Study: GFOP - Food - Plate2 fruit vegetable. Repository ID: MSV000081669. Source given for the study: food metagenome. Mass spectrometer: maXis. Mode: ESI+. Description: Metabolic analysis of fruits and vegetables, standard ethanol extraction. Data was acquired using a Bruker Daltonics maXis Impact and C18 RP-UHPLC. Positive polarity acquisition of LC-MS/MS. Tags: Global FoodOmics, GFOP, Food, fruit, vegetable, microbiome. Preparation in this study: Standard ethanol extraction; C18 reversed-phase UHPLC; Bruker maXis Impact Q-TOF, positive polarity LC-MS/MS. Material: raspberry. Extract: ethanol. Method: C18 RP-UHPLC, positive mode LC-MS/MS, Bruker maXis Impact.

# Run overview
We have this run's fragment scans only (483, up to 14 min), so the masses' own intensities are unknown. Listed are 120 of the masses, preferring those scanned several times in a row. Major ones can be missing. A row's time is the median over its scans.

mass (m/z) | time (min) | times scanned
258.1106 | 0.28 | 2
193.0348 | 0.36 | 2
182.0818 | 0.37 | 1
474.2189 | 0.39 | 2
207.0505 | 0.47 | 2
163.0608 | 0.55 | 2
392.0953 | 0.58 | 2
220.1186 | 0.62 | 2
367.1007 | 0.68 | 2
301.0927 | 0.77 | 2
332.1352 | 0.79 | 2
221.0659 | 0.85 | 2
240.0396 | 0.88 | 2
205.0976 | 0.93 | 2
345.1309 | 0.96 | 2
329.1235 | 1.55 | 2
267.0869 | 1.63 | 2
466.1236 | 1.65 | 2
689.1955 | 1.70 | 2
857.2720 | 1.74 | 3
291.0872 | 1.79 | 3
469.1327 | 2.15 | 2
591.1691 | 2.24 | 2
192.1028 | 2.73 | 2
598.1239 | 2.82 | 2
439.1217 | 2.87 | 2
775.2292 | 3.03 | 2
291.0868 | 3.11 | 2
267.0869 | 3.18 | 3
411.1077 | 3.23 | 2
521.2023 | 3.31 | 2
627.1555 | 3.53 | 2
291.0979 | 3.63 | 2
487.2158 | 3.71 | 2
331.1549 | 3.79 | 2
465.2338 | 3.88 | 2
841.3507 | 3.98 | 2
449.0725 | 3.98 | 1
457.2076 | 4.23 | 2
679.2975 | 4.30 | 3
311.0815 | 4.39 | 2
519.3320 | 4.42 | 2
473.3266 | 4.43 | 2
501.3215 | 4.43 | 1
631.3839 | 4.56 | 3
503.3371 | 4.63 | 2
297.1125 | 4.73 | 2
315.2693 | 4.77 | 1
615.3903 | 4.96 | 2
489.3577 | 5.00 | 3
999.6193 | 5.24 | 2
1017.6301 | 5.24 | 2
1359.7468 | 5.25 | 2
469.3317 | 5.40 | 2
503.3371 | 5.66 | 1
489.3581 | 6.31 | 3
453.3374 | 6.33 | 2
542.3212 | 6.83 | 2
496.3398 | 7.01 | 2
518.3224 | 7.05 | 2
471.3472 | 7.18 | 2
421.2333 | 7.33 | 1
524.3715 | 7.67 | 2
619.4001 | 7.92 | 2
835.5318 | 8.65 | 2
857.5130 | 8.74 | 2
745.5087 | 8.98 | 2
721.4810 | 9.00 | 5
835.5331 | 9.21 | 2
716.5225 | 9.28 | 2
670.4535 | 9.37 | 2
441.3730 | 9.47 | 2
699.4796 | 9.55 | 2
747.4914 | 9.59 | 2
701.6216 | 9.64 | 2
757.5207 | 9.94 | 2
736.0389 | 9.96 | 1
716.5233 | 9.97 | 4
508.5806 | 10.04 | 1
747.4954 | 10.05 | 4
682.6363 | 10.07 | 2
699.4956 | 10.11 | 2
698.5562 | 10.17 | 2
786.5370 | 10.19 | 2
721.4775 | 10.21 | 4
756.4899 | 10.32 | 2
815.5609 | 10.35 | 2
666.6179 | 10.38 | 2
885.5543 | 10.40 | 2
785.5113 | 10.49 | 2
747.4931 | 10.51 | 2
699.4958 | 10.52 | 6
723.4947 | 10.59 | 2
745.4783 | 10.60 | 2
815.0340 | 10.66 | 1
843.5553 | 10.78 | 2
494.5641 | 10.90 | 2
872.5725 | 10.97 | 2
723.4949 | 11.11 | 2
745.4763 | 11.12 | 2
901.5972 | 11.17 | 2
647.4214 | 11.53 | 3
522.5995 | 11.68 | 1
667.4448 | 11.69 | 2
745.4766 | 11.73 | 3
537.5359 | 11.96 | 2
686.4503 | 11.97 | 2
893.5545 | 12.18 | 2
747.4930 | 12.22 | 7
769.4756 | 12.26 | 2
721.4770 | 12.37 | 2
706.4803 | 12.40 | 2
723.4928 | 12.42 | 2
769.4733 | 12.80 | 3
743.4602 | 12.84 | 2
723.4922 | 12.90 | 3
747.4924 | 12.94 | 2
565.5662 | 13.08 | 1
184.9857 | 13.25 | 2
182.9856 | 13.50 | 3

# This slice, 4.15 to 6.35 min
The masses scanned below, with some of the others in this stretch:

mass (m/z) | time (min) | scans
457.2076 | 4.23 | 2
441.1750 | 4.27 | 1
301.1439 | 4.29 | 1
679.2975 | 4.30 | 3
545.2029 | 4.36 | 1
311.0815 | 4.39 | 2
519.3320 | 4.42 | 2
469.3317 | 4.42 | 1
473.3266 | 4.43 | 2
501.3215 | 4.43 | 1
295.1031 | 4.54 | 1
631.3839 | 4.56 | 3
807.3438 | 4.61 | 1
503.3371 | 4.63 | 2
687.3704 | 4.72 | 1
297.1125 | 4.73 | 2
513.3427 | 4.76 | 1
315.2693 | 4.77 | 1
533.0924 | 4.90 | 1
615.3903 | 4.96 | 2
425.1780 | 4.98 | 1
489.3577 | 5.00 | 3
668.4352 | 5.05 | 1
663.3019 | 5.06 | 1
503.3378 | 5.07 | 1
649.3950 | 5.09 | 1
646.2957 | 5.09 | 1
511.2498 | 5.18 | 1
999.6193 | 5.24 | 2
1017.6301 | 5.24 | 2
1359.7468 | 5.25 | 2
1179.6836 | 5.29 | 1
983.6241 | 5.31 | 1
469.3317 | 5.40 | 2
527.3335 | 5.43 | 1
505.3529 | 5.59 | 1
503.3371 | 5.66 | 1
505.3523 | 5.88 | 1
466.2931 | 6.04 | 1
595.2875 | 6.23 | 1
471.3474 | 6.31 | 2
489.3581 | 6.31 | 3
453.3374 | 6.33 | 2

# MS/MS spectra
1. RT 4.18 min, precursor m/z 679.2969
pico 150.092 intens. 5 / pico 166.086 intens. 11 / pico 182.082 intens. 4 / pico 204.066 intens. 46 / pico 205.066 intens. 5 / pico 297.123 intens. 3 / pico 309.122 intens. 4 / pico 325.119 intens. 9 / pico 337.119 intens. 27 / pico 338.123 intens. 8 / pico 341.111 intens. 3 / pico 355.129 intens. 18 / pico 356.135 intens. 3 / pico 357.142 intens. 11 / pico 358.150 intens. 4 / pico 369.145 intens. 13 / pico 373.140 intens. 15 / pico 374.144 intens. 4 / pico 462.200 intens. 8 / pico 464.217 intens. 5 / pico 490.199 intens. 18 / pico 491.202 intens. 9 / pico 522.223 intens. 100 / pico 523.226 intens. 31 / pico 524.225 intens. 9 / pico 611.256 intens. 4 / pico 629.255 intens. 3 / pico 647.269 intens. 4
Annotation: Tentatively Hv-NCC-1, COC(=O)C1C(=O)c2c([nH]c(Cc3[nH]c(C=O)c(C)c3CCO)c2C)C1c1[nH]c(CC2NC(=O)C(C(O)CO)=C2C)c(C)c1CCC(=O)O (C35H42N4O10, [M+H]+). Class: Tetrapyrroles and derivatives.
Annotated peaks:
  150.092: C9H12NO+
  166.086: C9H12NO2+
  182.082: C9H12NO3+
  204.066: C11H10NO3+
  325.119: C18H17N2O4+
  337.119: C19H17N2O4+
  355.129: C19H19N2O5+
  358.150: C16H24NO8+
  369.145: C20H21N2O5+
  373.140: C19H21N2O6+
  464.217: C26H30N3O5+
  491.202: C24H31N2O9+
  522.223: C28H32N3O7+
  647.269: C34H39N4O9+
Possible structures for C35H42N4O10 [M+H]+ (probability):
  63% Hv-NCC-1, COC(=O)C1C(=O)c2c([nH]c(Cc3[nH]c(C=O)c(C)c3CCO)c2C)C1c1[nH]c(CC2NC(=O)C(C(O)CO)=C2C)c(C)c1CCC(=O)O
  37% other

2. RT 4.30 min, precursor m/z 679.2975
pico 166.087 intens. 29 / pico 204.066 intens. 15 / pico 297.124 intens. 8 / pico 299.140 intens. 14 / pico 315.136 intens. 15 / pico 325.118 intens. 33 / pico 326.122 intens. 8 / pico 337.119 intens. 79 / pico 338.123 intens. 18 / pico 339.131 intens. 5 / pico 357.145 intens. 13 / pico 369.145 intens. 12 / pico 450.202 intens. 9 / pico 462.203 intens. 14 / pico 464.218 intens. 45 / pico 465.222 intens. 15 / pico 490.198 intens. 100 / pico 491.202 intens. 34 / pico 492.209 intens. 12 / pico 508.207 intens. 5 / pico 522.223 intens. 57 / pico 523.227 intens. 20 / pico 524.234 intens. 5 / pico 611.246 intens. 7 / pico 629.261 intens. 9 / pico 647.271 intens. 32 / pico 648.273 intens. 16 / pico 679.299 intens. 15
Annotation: Tentatively Hv-NCC-1, COC(=O)C1C(=O)c2c([nH]c(Cc3[nH]c(C=O)c(C)c3CCO)c2C)C1c1[nH]c(CC2NC(=O)C(C(O)CO)=C2C)c(C)c1CCC(=O)O (C35H42N4O10, [M+H]+). Class: Tetrapyrroles and derivatives.
Annotated peaks:
  166.087: C9H12NO2+
  204.066: C11H10NO3+
  297.124: C17H17N2O3+
  299.140: C17H19N2O3+
  315.136: C20H17N3O+•
  325.118: C18H17N2O4+
  337.119: C19H17N2O4+
  339.131: C14H19N4O6+
  357.145: C19H21N2O5+
  369.145: C20H21N2O5+
  450.202: C25H28N3O5+
  462.203: C26H28N3O5+
  464.218: C26H30N3O5+
  490.198: C27H28N3O6+
  492.209: C24H32N2O9+•
  508.207: C27H30N3O7+
  522.223: C28H32N3O7+
  629.261: C34H37N4O8+
  647.271: C34H39N4O9+
  679.299: C35H43N4O10+ precursor
Possible structures for C35H42N4O10 [M+H]+ (probability):
  69% Hv-NCC-1, COC(=O)C1C(=O)c2c([nH]c(Cc3[nH]c(C=O)c(C)c3CCO)c2C)C1c1[nH]c(CC2NC(=O)C(C(O)CO)=C2C)c(C)c1CCC(=O)O
  31% other

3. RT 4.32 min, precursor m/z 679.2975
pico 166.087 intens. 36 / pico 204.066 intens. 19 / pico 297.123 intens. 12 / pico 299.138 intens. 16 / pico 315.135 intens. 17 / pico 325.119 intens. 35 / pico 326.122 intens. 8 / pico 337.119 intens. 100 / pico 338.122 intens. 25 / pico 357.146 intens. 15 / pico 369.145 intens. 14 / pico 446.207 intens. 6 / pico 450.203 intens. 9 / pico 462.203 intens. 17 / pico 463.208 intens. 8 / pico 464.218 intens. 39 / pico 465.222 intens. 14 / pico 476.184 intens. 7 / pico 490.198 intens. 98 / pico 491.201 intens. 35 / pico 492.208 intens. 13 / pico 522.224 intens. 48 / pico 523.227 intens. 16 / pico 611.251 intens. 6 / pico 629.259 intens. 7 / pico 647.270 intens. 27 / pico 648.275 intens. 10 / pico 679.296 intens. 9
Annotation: Tentatively Hv-NCC-1, COC(=O)C1C(=O)c2c([nH]c(Cc3[nH]c(C=O)c(C)c3CCO)c2C)C1c1[nH]c(CC2NC(=O)C(C(O)CO)=C2C)c(C)c1CCC(=O)O (C35H42N4O10, [M+H]+). Class: Tetrapyrroles and derivatives.
Annotated peaks:
  166.087: C9H12NO2+
  204.066: C11H10NO3+
  297.123: C17H17N2O3+
  315.135: C17H19N2O4+
  325.119: C18H17N2O4+
  337.119: C19H17N2O4+
  357.146: C19H21N2O5+
  369.145: C20H21N2O5+
  446.207: C26H28N3O4+
  450.203: C25H28N3O5+
  462.203: C26H28N3O5+
  464.218: C26H30N3O5+
  490.198: C27H28N3O6+
  522.224: C28H32N3O7+
  611.251: C34H35N4O7+
  629.259: C34H37N4O8+
  647.270: C34H39N4O9+
  679.296: C35H43N4O10+ precursor
Possible structures for C35H42N4O10 [M+H]+ (probability):
  69% Hv-NCC-1, COC(=O)C1C(=O)c2c([nH]c(Cc3[nH]c(C=O)c(C)c3CCO)c2C)C1c1[nH]c(CC2NC(=O)C(C(O)CO)=C2C)c(C)c1CCC(=O)O
  31% other

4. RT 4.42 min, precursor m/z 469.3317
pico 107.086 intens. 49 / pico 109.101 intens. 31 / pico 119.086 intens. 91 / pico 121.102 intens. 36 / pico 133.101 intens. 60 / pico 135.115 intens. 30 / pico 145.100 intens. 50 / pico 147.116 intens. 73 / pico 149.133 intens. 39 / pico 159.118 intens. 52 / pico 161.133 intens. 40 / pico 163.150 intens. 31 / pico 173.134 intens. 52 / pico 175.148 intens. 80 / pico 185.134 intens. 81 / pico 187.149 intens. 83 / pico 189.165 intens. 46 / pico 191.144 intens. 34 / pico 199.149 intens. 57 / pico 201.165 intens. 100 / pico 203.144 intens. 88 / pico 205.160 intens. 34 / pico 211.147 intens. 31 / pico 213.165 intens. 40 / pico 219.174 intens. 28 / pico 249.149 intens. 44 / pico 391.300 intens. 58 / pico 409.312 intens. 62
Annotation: Composition C30H45O4+; not identified further. Class: Prenol lipids.
Annotated peaks:
  107.086: C8H11+
  109.101: C8H13+
  119.086: C9H11+
  121.102: C9H13+
  133.101: C10H13+
  147.116: C11H15+
  149.133: C11H17+
  159.118: C12H15+
  161.133: C12H17+
  175.148: C13H19+
  185.134: C14H17+
  187.149: C14H19+
  189.165: C14H21+
  191.144: C13H19O+
  199.149: C15H19+
  203.144: C14H19O+
  211.147: C16H19+
  219.174: C15H23O+
  249.149: C15H21O3+
  391.300: C28H39O+
  409.312: C28H41O2+

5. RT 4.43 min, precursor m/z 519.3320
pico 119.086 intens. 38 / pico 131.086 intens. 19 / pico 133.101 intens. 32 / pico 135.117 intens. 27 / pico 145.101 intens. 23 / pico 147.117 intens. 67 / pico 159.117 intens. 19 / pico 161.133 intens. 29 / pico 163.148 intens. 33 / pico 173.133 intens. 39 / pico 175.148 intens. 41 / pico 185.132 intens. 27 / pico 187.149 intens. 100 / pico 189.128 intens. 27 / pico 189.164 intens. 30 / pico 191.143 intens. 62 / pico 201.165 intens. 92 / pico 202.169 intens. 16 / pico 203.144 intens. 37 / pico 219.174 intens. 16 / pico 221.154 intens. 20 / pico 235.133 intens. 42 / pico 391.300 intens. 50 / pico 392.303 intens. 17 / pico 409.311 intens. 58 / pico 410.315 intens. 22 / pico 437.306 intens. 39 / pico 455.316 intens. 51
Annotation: [M+H]+ of C30H46O7; probably CC1(C)CCC2(C(=O)O)CCC3(C)C(=CCC4C5(C)CC(O)C(O)C(C)(C(=O)O)C5CCC43C)C2C1O or a near isomer. Class: Prenol lipids.
Annotated peaks:
  119.086: C9H11+
  131.086: C10H11+
  133.101: C10H13+
  135.117: C10H15+
  145.101: C11H13+
  147.117: C11H15+
  159.117: C12H15+
  161.133: C12H17+
  163.148: C12H19+
  173.133: C13H17+
  175.148: C13H19+
  185.132: C14H17+
  187.149: C14H19+
  189.128: C13H17O+
  189.164: C14H21+
  191.143: C13H19O+
  201.165: C15H21+
  203.144: C14H19O+
  219.174: C15H23O+
  221.154: C14H21O2+
  235.133: C14H19O3+
  391.300: C28H39O+
  409.311: C28H41O2+
  437.306: C29H41O3+
  455.316: C29H43O4+

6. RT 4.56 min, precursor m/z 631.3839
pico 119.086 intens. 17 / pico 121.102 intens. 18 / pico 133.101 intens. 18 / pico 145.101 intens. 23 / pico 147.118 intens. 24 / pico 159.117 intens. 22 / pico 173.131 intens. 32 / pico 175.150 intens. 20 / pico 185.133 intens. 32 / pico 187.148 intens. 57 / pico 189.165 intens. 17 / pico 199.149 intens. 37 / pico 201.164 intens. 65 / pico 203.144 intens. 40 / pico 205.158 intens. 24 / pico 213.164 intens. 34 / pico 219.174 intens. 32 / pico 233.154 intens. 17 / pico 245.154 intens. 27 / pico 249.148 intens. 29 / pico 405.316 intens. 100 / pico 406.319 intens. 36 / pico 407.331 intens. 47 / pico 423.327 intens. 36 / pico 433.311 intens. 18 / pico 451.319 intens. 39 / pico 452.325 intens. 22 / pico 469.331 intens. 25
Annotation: Composition C36H55O9+; not identified further.
Annotated peaks:
  119.086: C9H11+
  121.102: C9H13+
  133.101: C10H13+
  145.101: C11H13+
  147.118: C11H15+
  159.117: C12H15+
  185.133: C14H17+
  187.148: C14H19+
  189.165: C14H21+
  199.149: C15H19+
  201.164: C15H21+
  203.144: C14H19O+
  205.158: C14H21O+
  213.164: C16H21+
  219.174: C15H23O+
  233.154: C15H21O2+
  245.154: C16H21O2+
  249.148: C15H21O3+
  405.316: C29H41O+
  407.331: C29H43O+
  423.327: C29H43O2+
  433.311: C30H41O2+
  469.331: C30H45O4+

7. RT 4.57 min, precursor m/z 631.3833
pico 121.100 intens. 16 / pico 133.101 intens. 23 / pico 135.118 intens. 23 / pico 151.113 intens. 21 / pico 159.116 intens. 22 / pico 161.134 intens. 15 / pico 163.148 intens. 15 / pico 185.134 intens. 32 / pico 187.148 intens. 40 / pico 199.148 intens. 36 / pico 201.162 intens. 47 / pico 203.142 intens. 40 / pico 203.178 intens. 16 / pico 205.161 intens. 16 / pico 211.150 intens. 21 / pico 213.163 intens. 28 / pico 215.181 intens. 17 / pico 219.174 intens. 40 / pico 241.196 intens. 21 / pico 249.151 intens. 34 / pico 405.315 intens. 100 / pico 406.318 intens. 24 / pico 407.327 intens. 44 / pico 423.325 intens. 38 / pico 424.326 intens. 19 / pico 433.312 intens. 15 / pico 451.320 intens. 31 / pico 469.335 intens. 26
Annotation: Composition C36H55O9+; not identified further.

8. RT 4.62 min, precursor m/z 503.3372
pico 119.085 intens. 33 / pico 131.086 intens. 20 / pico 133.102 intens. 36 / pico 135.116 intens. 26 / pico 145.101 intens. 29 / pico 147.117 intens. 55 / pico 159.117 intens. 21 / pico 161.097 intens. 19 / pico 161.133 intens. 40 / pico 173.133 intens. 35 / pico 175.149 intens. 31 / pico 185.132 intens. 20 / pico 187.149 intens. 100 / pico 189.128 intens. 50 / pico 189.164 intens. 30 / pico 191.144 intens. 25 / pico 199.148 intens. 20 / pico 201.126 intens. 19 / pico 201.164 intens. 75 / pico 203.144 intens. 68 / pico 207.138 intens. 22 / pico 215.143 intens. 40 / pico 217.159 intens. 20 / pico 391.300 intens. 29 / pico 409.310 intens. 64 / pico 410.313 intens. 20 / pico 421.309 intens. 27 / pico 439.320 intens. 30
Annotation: Composition C30H47O6+; not identified further.
Annotated peaks:
  119.085: C9H11+
  131.086: C10H11+
  133.102: C10H13+
  135.116: C10H15+
  145.101: C11H13+
  147.117: C11H15+
  159.117: C12H15+
  161.097: C11H13O+
  161.133: C12H17+
  173.133: C13H17+
  175.149: C13H19+
  187.149: C14H19+
  189.128: C13H17O+
  189.164: C14H21+
  191.144: C13H19O+
  199.148: C15H19+
  201.164: C15H21+
  203.144: C14H19O+
  207.138: C13H19O2+
  215.143: C15H19O+
  217.159: C15H21O+
  391.300: C28H39O+
  409.310: C28H41O2+
  421.309: C29H41O2+
  439.320: C29H43O3+

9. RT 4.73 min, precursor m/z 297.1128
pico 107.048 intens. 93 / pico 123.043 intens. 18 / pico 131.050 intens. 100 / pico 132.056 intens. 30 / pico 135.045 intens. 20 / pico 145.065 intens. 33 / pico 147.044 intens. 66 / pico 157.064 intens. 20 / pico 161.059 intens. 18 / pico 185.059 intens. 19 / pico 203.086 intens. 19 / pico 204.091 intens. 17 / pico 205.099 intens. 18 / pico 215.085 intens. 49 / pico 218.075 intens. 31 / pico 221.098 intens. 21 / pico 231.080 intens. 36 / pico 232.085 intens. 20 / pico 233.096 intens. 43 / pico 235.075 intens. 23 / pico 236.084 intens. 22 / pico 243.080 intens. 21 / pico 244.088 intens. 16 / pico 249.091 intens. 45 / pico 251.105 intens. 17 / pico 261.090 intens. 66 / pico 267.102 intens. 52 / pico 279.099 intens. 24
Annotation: Composition C18H17O4+; not identified further.
Annotated peaks:
  107.048: C7H7O+
  131.050: C9H7O+
  135.045: C8H7O2+
  145.065: C10H9O+
  147.044: C9H7O2+
  157.064: C11H9O+
  185.059: C12H9O2+
  203.086: C16H11+
  215.085: C17H11+
  231.080: C17H11O+
  233.096: C17H13O+
  235.075: C16H11O2+
  236.084: C16H12O2+•
  243.080: C18H11O+
  244.088: C18H12O+•
  249.091: C17H13O2+
  267.102: C17H15O3+

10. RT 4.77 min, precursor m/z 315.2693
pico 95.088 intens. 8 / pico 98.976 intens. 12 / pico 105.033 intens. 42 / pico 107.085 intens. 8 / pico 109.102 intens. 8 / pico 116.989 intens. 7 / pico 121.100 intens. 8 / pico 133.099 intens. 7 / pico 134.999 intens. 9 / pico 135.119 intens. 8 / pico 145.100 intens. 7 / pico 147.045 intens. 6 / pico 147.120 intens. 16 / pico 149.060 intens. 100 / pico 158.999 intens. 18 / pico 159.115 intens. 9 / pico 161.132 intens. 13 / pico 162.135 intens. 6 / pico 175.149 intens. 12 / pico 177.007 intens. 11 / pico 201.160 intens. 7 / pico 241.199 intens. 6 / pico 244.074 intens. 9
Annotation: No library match. No confident formula. Low-mass fragments fit 161.132 C12H17+, 107.085 C8H11+.

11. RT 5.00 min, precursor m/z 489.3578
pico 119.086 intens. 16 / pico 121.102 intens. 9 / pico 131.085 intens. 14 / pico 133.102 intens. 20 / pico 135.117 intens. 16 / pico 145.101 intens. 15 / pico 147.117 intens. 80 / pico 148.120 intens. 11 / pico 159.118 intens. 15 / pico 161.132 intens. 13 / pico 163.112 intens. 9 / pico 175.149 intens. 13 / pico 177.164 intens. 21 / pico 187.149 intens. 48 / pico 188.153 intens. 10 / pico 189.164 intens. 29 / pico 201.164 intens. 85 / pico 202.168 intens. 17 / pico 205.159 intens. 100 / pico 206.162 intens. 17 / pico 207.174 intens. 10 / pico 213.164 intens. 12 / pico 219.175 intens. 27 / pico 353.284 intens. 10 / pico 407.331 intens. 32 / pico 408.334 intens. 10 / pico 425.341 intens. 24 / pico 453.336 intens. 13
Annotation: Level 2: euscaphic acid | C30H48O5 | [M+H]+ | C1CC2C(C)(C)C(O)C(O)CC2(C)C2CC=C3C4C(C(=O)O)(CCC(C)C4(C)O)CCC3(C)C12C Ambiguous: arjunic acid (CC1(C)CCC2(C(=O)O)CCC3(C)C(=CCC4C5(C)CC(O)C(O)C(C)(C)C5CCC43C)C2C1O) fits too. Class: Lipids and lipid-like molecules > Prenol lipids.
Annotated peaks:
  119.086: C9H11+
  121.102: C9H13+
  131.085: C10H11+
  133.102: C10H13+
  135.117: C10H15+
  145.101: C11H13+
  147.117: C11H15+
  159.118: C12H15+
  161.132: C12H17+
  163.112: C11H15O+
  175.149: C13H19+
  177.164: C13H21+
  187.149: C14H19+
  189.164: C14H21+
  201.164: C15H21+
  205.159: C14H21O+
  207.174: C14H23O+
  213.164: C16H21+
  219.175: C15H23O+
  407.331: C29H43O+
  425.341: C29H45O2+

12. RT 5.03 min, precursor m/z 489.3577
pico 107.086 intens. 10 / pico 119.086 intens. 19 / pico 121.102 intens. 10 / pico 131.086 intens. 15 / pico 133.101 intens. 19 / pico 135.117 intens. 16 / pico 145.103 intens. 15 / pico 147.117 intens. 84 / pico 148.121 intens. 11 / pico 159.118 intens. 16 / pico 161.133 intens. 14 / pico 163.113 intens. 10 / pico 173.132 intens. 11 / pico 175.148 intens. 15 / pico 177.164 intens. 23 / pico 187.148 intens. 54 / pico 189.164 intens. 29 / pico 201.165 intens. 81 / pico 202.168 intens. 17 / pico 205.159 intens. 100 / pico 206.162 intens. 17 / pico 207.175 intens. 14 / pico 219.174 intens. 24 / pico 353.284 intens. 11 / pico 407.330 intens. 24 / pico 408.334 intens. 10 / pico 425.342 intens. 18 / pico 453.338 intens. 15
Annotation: euscaphic acid, C30H48O5, [M+H]+, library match (level 2). SMILES CC1CCC2(C(=O)O)CCC3(C)C(=CCC4C5(C)CC(O)C(O)C(C)(C)C5CCC43C)C2C1(C)O The isomer arjunic acid (CC1(C)CCC2(C(=O)O)CCC3(C)C(=CCC4C5(C)CC(O)C(O)C(C)(C)C5CCC43C)C2C1O) fits about as well. Compound class: Prenol lipids.
Annotated peaks:
  107.086: C8H11+
  119.086: C9H11+
  121.102: C9H13+
  131.086: C10H11+
  133.101: C10H13+
  135.117: C10H15+
  147.117: C11H15+
  159.118: C12H15+
  161.133: C12H17+
  163.113: C11H15O+
  173.132: C13H17+
  175.148: C13H19+
  177.164: C13H21+
  187.148: C14H19+
  189.164: C14H21+
  205.159: C14H21O+
  207.175: C14H23O+
  219.174: C15H23O+
  407.330: C29H43O+
  425.342: C29H45O2+
  453.338: C30H45O3+

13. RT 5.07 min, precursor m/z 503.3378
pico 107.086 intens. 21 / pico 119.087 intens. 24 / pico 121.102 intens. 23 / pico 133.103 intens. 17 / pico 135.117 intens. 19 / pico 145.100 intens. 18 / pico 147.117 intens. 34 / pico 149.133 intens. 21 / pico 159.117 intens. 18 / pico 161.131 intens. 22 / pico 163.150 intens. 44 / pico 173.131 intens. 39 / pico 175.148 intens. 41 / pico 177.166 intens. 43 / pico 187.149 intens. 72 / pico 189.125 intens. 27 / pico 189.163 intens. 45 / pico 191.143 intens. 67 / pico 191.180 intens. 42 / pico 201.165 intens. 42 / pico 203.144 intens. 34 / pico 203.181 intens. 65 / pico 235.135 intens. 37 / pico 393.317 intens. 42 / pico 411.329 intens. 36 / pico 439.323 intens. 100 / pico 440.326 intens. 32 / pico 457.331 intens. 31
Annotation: Tentatively Medicagenic acid, CC1(C)CCC2(C(=O)O)CCC3(C)C(=CCC4C5(C)CC(O)C(O)C(C)(C(=O)O)C5CCC43C)C2C1 (C30H46O6, [M+H]+). Class: Prenol lipids.
Annotated peaks:
  107.086: C8H11+
  119.087: C9H11+
  121.102: C9H13+
  135.117: C10H15+
  147.117: C11H15+
  149.133: C11H17+
  159.117: C12H15+
  175.148: C13H19+
  187.149: C14H19+
  189.163: C14H21+
  191.143: C13H19O+
  191.180: C14H23+
  201.165: C15H21+
  439.323: C29H43O3+
  457.331: C29H45O4+
Possible structures for C30H46O6 [M+H]+ (probability):
  68% Medicagenic acid, CC1(C)CCC2(C(=O)O)CCC3(C)C(=CCC4C5(C)CC(O)C(O)C(C)(C(=O)O)C5CCC43C)C2C1
  32% other

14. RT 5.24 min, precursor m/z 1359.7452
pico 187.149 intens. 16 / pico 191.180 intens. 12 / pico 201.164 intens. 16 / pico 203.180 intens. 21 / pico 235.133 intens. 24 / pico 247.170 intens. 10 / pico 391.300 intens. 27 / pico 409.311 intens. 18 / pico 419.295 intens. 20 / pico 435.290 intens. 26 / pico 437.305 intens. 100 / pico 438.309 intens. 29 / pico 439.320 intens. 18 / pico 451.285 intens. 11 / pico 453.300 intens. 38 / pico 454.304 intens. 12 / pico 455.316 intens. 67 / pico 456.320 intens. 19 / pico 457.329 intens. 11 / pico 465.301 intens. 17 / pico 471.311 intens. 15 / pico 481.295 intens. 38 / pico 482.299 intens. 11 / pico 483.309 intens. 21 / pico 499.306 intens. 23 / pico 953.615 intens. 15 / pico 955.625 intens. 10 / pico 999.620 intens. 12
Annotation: [M+H]+ of C72H110O24; probably Coreanoside F1, CC1CCC2(C(=O)OC3OC(CO)C(O)C(O)C3O)CCC3(C)C(=CCC4C5(C)CC(O)C(O)C(C)(C(=O)OC6C(O)CC7(C)C(CCC8(C)C7CC=C7C9C(C(=O)OC%10OC(CO)C(O)C(O)C%10O)(CCC(C)C9(C)O)CCC78C)C6(CO)C(=O)O)C5CCC43C)C2C1(C)O or a near isomer.
Annotated peaks:
  187.149: C14H19+
  191.180: C14H23+
  201.164: C15H21+
  203.180: C15H23+
  235.133: C14H19O3+
  247.170: C16H23O2+
  391.300: C28H39O+
  409.311: C28H41O2+
  419.295: C29H39O2+
  435.290: C29H39O3+
  437.305: C29H41O3+
  439.320: C29H43O3+
  451.285: C29H39O4+
  453.300: C29H41O4+
  455.316: C29H43O4+
  465.301: C30H41O4+
  471.311: C29H43O5+
  481.295: C30H41O5+
  483.309: C30H43O5+
  499.306: C30H43O6+
  953.615: C59H85O10+
  999.620: C60H87O12+
Possible structures for C72H110O24 [M+H]+ (probability):
  27% Coreanoside F1, CC1CCC2(C(=O)OC3OC(CO)C(O)C(O)C3O)CCC3(C)C(=CCC4C5(C)CC(O)C(O)C(C)(C(=O)OC6C(O)CC7(C)C(CCC8(C)C7CC=C7C9C(C(=O)OC%10OC(CO)C(O)C(O)C%10O)(CCC(C)C9(C)O)CCC78C)C6(CO)C(=O)O)C5CCC43C)C2C1(C)O
  7% CC1(C)CCC2(C(=O)OC3OC(CO)C(O)C(O)C3O)CCC3(C)C(=CCC4C5(C)CC(O)C(O)C(C)(C(=O)OC6C(O)CC7(C)C(CCC8(C)C7CC=C7C9C(O)C(C)(C)CCC9(C(=O)OC9OC(CO)C(O)C(O)C9O)CCC78C)C6(CO)C(=O)O)C5CCC43C)C2C1O
  66% other

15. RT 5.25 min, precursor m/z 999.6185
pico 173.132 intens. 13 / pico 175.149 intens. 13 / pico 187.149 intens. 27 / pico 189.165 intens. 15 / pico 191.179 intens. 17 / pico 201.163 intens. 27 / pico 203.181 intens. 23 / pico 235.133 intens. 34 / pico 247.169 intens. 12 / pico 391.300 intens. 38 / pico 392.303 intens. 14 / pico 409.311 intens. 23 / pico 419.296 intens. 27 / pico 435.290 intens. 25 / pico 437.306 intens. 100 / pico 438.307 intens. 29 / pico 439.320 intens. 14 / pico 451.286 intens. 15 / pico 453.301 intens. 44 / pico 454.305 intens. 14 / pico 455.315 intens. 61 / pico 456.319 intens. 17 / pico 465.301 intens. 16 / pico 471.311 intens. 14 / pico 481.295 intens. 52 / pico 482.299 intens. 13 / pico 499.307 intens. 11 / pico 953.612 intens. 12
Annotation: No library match. No confident formula. Precursor loses CH2O2 to 953.612. Low-mass fragments fit 173.132 C13H17+.

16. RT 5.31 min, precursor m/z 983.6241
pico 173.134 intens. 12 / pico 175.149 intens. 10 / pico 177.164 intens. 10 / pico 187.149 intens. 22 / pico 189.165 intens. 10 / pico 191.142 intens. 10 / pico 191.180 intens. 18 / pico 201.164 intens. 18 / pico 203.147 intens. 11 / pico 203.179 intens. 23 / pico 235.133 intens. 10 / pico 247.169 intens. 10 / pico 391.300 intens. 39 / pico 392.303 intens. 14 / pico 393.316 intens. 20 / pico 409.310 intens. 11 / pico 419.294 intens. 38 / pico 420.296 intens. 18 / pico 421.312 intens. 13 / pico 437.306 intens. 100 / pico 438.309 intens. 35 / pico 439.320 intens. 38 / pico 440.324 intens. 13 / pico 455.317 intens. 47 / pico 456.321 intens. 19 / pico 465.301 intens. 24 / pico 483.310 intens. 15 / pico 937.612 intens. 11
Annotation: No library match. No confident formula.

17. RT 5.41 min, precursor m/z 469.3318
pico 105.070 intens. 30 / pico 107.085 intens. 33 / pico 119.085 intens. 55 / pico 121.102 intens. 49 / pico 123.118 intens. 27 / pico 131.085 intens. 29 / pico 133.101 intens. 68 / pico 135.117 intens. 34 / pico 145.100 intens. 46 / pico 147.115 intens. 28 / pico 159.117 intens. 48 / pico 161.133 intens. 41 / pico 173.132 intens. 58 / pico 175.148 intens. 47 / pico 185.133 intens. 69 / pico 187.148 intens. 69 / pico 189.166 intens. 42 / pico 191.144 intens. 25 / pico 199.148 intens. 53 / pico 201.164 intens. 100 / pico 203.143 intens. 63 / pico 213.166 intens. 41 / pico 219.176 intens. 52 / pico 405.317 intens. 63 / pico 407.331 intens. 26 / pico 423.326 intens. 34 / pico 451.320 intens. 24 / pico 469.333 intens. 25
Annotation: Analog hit: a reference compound | C=C(C)C1CCC2(C(=O)O)CCC3(C)C(CCC4C5(C)CCC(=O)C(C)(C)C5C(O)CC43C)C12 | [M+H]+ | delta -2.0157 | -H2. Likely C30H44O4, observed as [M+H]+. Most simply two fewer hydrogens (one more ring or double bond), position undetermined. The scaffold is a hypothesis.
Annotated peaks:
  105.070: C8H9+
  107.085: C8H11+
  119.085: C9H11+
  121.102: C9H13+
  123.118: C9H15+
  131.085: C10H11+
  133.101: C10H13+
  135.117: C10H15+
  159.117: C12H15+
  161.133: C12H17+
  175.148: C13H19+
  185.133: C14H17+
  187.148: C14H19+
  191.144: C13H19O+
  199.148: C15H19+
  201.164: C15H21+
  203.143: C14H19O+
  405.317: C29H41O+
  407.331: C29H43O+
  451.320: C30H43O3+
  469.333: C30H45O4+ precursor

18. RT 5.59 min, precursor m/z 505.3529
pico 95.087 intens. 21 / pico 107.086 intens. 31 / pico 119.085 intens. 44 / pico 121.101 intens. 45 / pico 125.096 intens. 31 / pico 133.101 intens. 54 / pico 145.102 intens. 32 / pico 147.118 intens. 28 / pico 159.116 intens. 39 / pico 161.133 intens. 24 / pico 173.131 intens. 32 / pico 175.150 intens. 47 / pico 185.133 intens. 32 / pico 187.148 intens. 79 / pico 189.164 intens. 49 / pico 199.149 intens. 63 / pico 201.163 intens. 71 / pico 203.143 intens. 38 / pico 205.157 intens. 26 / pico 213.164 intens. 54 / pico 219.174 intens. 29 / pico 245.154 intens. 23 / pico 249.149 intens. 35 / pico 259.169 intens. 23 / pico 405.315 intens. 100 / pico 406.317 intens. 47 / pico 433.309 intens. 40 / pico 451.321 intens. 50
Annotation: Likely formula C30H48O6 ([M+H]+, ion C30H49O6+). Class: Prenol lipids.
Annotated peaks:
  107.086: C8H11+
  119.085: C9H11+
  121.101: C9H13+
  125.096: C8H13O+
  133.101: C10H13+
  145.102: C11H13+
  147.118: C11H15+
  159.116: C12H15+
  161.133: C12H17+
  185.133: C14H17+
  187.148: C14H19+
  189.164: C14H21+
  199.149: C15H19+
  201.163: C15H21+
  203.143: C14H19O+
  213.164: C16H21+
  245.154: C16H21O2+
  249.149: C15H21O3+
  259.169: C17H23O2+
  405.315: C29H41O+
  433.309: C30H41O2+
  451.321: C30H43O3+

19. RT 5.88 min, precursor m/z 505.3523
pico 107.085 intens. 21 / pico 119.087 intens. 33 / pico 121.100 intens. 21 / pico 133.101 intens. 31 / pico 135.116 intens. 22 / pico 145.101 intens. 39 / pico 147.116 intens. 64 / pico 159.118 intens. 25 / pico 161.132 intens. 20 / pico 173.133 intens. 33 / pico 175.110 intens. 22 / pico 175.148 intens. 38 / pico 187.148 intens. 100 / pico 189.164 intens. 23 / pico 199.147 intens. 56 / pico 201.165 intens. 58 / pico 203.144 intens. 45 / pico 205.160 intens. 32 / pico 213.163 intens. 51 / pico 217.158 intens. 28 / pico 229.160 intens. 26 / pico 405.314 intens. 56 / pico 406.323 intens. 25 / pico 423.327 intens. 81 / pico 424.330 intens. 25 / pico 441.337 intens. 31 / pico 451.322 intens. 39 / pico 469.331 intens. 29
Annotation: Likely formula C30H48O6 ([M+H]+, ion C30H49O6+). Class: Prenol lipids.
Annotated peaks:
  107.085: C8H11+
  119.087: C9H11+
  133.101: C10H13+
  135.116: C10H15+
  145.101: C11H13+
  147.116: C11H15+
  161.132: C12H17+
  173.133: C13H17+
  175.148: C13H19+
  187.148: C14H19+
  189.164: C14H21+
  213.163: C16H21+
  229.160: C16H21O+
  405.314: C29H41O+
  406.323: C29H42O+•
  423.327: C29H43O2+
  441.337: C29H45O3+
  451.322: C30H43O3+
  469.331: C30H45O4+
Possible structures for C30H48O6 [M+H]+ (probability):
  22% 1,2,3,19-Tetrahydroxyurs-12-en-28-oic acid, CC1CCC2(C(=O)O)CCC3(C)C(=CCC4C5(C)C(O)C(O)C(O)C(C)(C)C5CCC43C)C2C1(C)O
  21% Myrianthic acid, CC1CCC2(C(=O)O)CCC3(C)C(=CCC4C5(C)CC(O)C(O)C(C)(CO)C5CCC43C)C2C1(C)O
  4% Roxburic acid, CC1CCC2(C(=O)O)CCC3(C)C(=CCC4C5(C)CC(O)C(O)C(C)(C)C5CC(O)C43C)C2C1(C)O
  53% other

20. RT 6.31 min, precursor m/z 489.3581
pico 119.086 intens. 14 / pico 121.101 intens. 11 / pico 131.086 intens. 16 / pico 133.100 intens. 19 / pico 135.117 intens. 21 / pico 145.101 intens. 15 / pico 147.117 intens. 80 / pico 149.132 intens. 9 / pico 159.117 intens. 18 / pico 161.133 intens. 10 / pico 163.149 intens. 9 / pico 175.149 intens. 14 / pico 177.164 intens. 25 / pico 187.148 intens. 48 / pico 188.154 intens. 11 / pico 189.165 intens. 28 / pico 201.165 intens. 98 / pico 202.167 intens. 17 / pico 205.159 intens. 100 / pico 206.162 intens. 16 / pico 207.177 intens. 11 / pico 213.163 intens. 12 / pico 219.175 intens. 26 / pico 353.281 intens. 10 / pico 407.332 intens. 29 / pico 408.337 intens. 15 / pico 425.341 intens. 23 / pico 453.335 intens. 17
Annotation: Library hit: euscaphic acid; C30H48O5; [M+H]+; CC1CCC2(C(=O)O)CCC3(C)C(=CCC4C5(C)CC(O)C(O)C(C)(C)C5CCC43C)C2C1(C)O. Ambiguous: arjunic acid (CC1(C)CCC2(C(=O)O)CCC3(C)C(=CCC4C5(C)CC(O)C(O)C(C)(C)C5CCC43C)C2C1O) fits too. Class: Lipids and lipid-like molecules > Prenol lipids.
Annotated peaks:
  119.086: C9H11+
  121.101: C9H13+
  131.086: C10H11+
  135.117: C10H15+
  145.101: C11H13+
  147.117: C11H15+
  149.132: C11H17+
  159.117: C12H15+
  161.133: C12H17+
  175.149: C13H19+
  177.164: C13H21+
  187.148: C14H19+
  189.165: C14H21+
  201.165: C15H21+
  205.159: C14H21O+
  213.163: C16H21+
  219.175: C15H23O+
  407.332: C29H43O+
  425.341: C29H45O2+

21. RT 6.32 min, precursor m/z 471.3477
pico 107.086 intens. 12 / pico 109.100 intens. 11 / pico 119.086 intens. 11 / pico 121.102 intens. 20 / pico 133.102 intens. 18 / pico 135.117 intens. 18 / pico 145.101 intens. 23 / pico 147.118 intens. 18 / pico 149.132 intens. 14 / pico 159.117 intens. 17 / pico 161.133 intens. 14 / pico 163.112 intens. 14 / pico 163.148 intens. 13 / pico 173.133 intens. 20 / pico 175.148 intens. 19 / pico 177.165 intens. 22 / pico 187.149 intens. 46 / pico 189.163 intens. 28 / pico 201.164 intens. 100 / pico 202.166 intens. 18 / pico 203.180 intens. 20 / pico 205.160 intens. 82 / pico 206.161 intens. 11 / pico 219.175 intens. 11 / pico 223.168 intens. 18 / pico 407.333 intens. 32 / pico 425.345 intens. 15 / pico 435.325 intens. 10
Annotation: Comes out with scan 20, and together they fit one molecule, C30H48O5, as [M+H]+ there and [M+H-H2O]+ here. That would make the ion C30H47O4+.
Annotated peaks:
  107.086: C8H11+
  119.086: C9H11+
  121.102: C9H13+
  133.102: C10H13+
  135.117: C10H15+
  145.101: C11H13+
  149.132: C11H17+
  159.117: C12H15+
  161.133: C12H17+
  163.112: C11H15O+
  163.148: C12H19+
  173.133: C13H17+
  175.148: C13H19+
  177.165: C13H21+
  187.149: C14H19+
  189.163: C14H21+
  201.164: C15H21+
  203.180: C15H23+
  205.160: C14H21O+
  219.175: C15H23O+
  435.325: C30H43O2+

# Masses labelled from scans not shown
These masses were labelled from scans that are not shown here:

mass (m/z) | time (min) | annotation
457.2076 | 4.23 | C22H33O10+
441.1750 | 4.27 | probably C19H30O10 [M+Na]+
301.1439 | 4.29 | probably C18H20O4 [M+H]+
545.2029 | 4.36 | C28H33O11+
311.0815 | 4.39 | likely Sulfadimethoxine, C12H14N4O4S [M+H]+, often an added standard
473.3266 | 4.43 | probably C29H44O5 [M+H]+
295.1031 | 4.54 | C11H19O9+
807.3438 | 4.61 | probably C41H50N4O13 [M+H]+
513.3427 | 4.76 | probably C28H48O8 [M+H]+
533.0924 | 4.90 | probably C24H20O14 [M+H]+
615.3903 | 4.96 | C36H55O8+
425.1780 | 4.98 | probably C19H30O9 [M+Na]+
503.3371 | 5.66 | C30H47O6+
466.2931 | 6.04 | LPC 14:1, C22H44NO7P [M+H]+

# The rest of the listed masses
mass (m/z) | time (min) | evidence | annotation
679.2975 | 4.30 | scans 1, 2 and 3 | tentatively Hv-NCC-1, C35H42N4O10 [M+H]+
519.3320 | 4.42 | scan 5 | likely CC1(C)CCC2(C(=O)O)CCC3(C)C(=CCC4C5(C)CC(O)C(O)C(C)(C(=O)O)C5CCC43C)C2C1O or an isomer, C30H46O7 [M+H]+
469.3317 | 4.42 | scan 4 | C30H45O4+
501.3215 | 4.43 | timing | probably [M+H-H2O]+ of the molecule that gives 519.3320 (C30H46O7)
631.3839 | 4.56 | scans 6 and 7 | C36H55O9+
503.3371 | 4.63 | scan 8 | C30H47O6+
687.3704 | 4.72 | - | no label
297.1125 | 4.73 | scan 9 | C18H17O4+
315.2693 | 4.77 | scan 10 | no label
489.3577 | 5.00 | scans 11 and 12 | putatively euscaphic acid or an isomer, C30H48O5 [M+H]+
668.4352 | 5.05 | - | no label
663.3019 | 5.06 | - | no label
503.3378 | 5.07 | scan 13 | tentatively Medicagenic acid, C30H46O6 [M+H]+
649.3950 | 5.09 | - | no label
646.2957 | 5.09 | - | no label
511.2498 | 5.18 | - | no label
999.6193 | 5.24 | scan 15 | no label
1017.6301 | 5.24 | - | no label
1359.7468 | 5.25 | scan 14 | likely Coreanoside F1 or an isomer, C72H110O24 [M+H]+
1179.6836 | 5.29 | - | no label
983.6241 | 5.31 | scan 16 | no label
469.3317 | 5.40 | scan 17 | probably C30H44O4 [M+H]+
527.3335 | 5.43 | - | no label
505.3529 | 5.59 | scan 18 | probably C30H48O6 [M+H]+
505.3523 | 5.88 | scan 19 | probably C30H48O6 [M+H]+
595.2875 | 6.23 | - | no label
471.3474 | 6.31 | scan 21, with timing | probably [M+H-H2O]+ of the molecule that gives 489.3581 (putatively euscaphic acid or an isomer)
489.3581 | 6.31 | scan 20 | putatively euscaphic acid or an isomer, C30H48O5 [M+H]+
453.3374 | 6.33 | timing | probably [M+H-2H2O]+ of the molecule that gives 489.3581 (putatively euscaphic acid or an isomer)

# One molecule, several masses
- At 4.42 min, 2 masses probably come from one molecule, likely CC1(C)CCC2(C(=O)O)CCC3(C)C(=CCC4C5(C)CC(O)C(O)C(C)(C(=O)O)C5CCC43C)C2C1O or an isomer (C30H46O7): 519.3320 [M+H]+ and 501.3215 [M+H-H2O]+.
- At 6.31 min, 3 masses probably come from one molecule, putatively euscaphic acid or an isomer (C30H48O5): 489.3581 [M+H]+, 471.3474 [M+H-H2O]+ and 453.3374 [M+H-2H2O]+.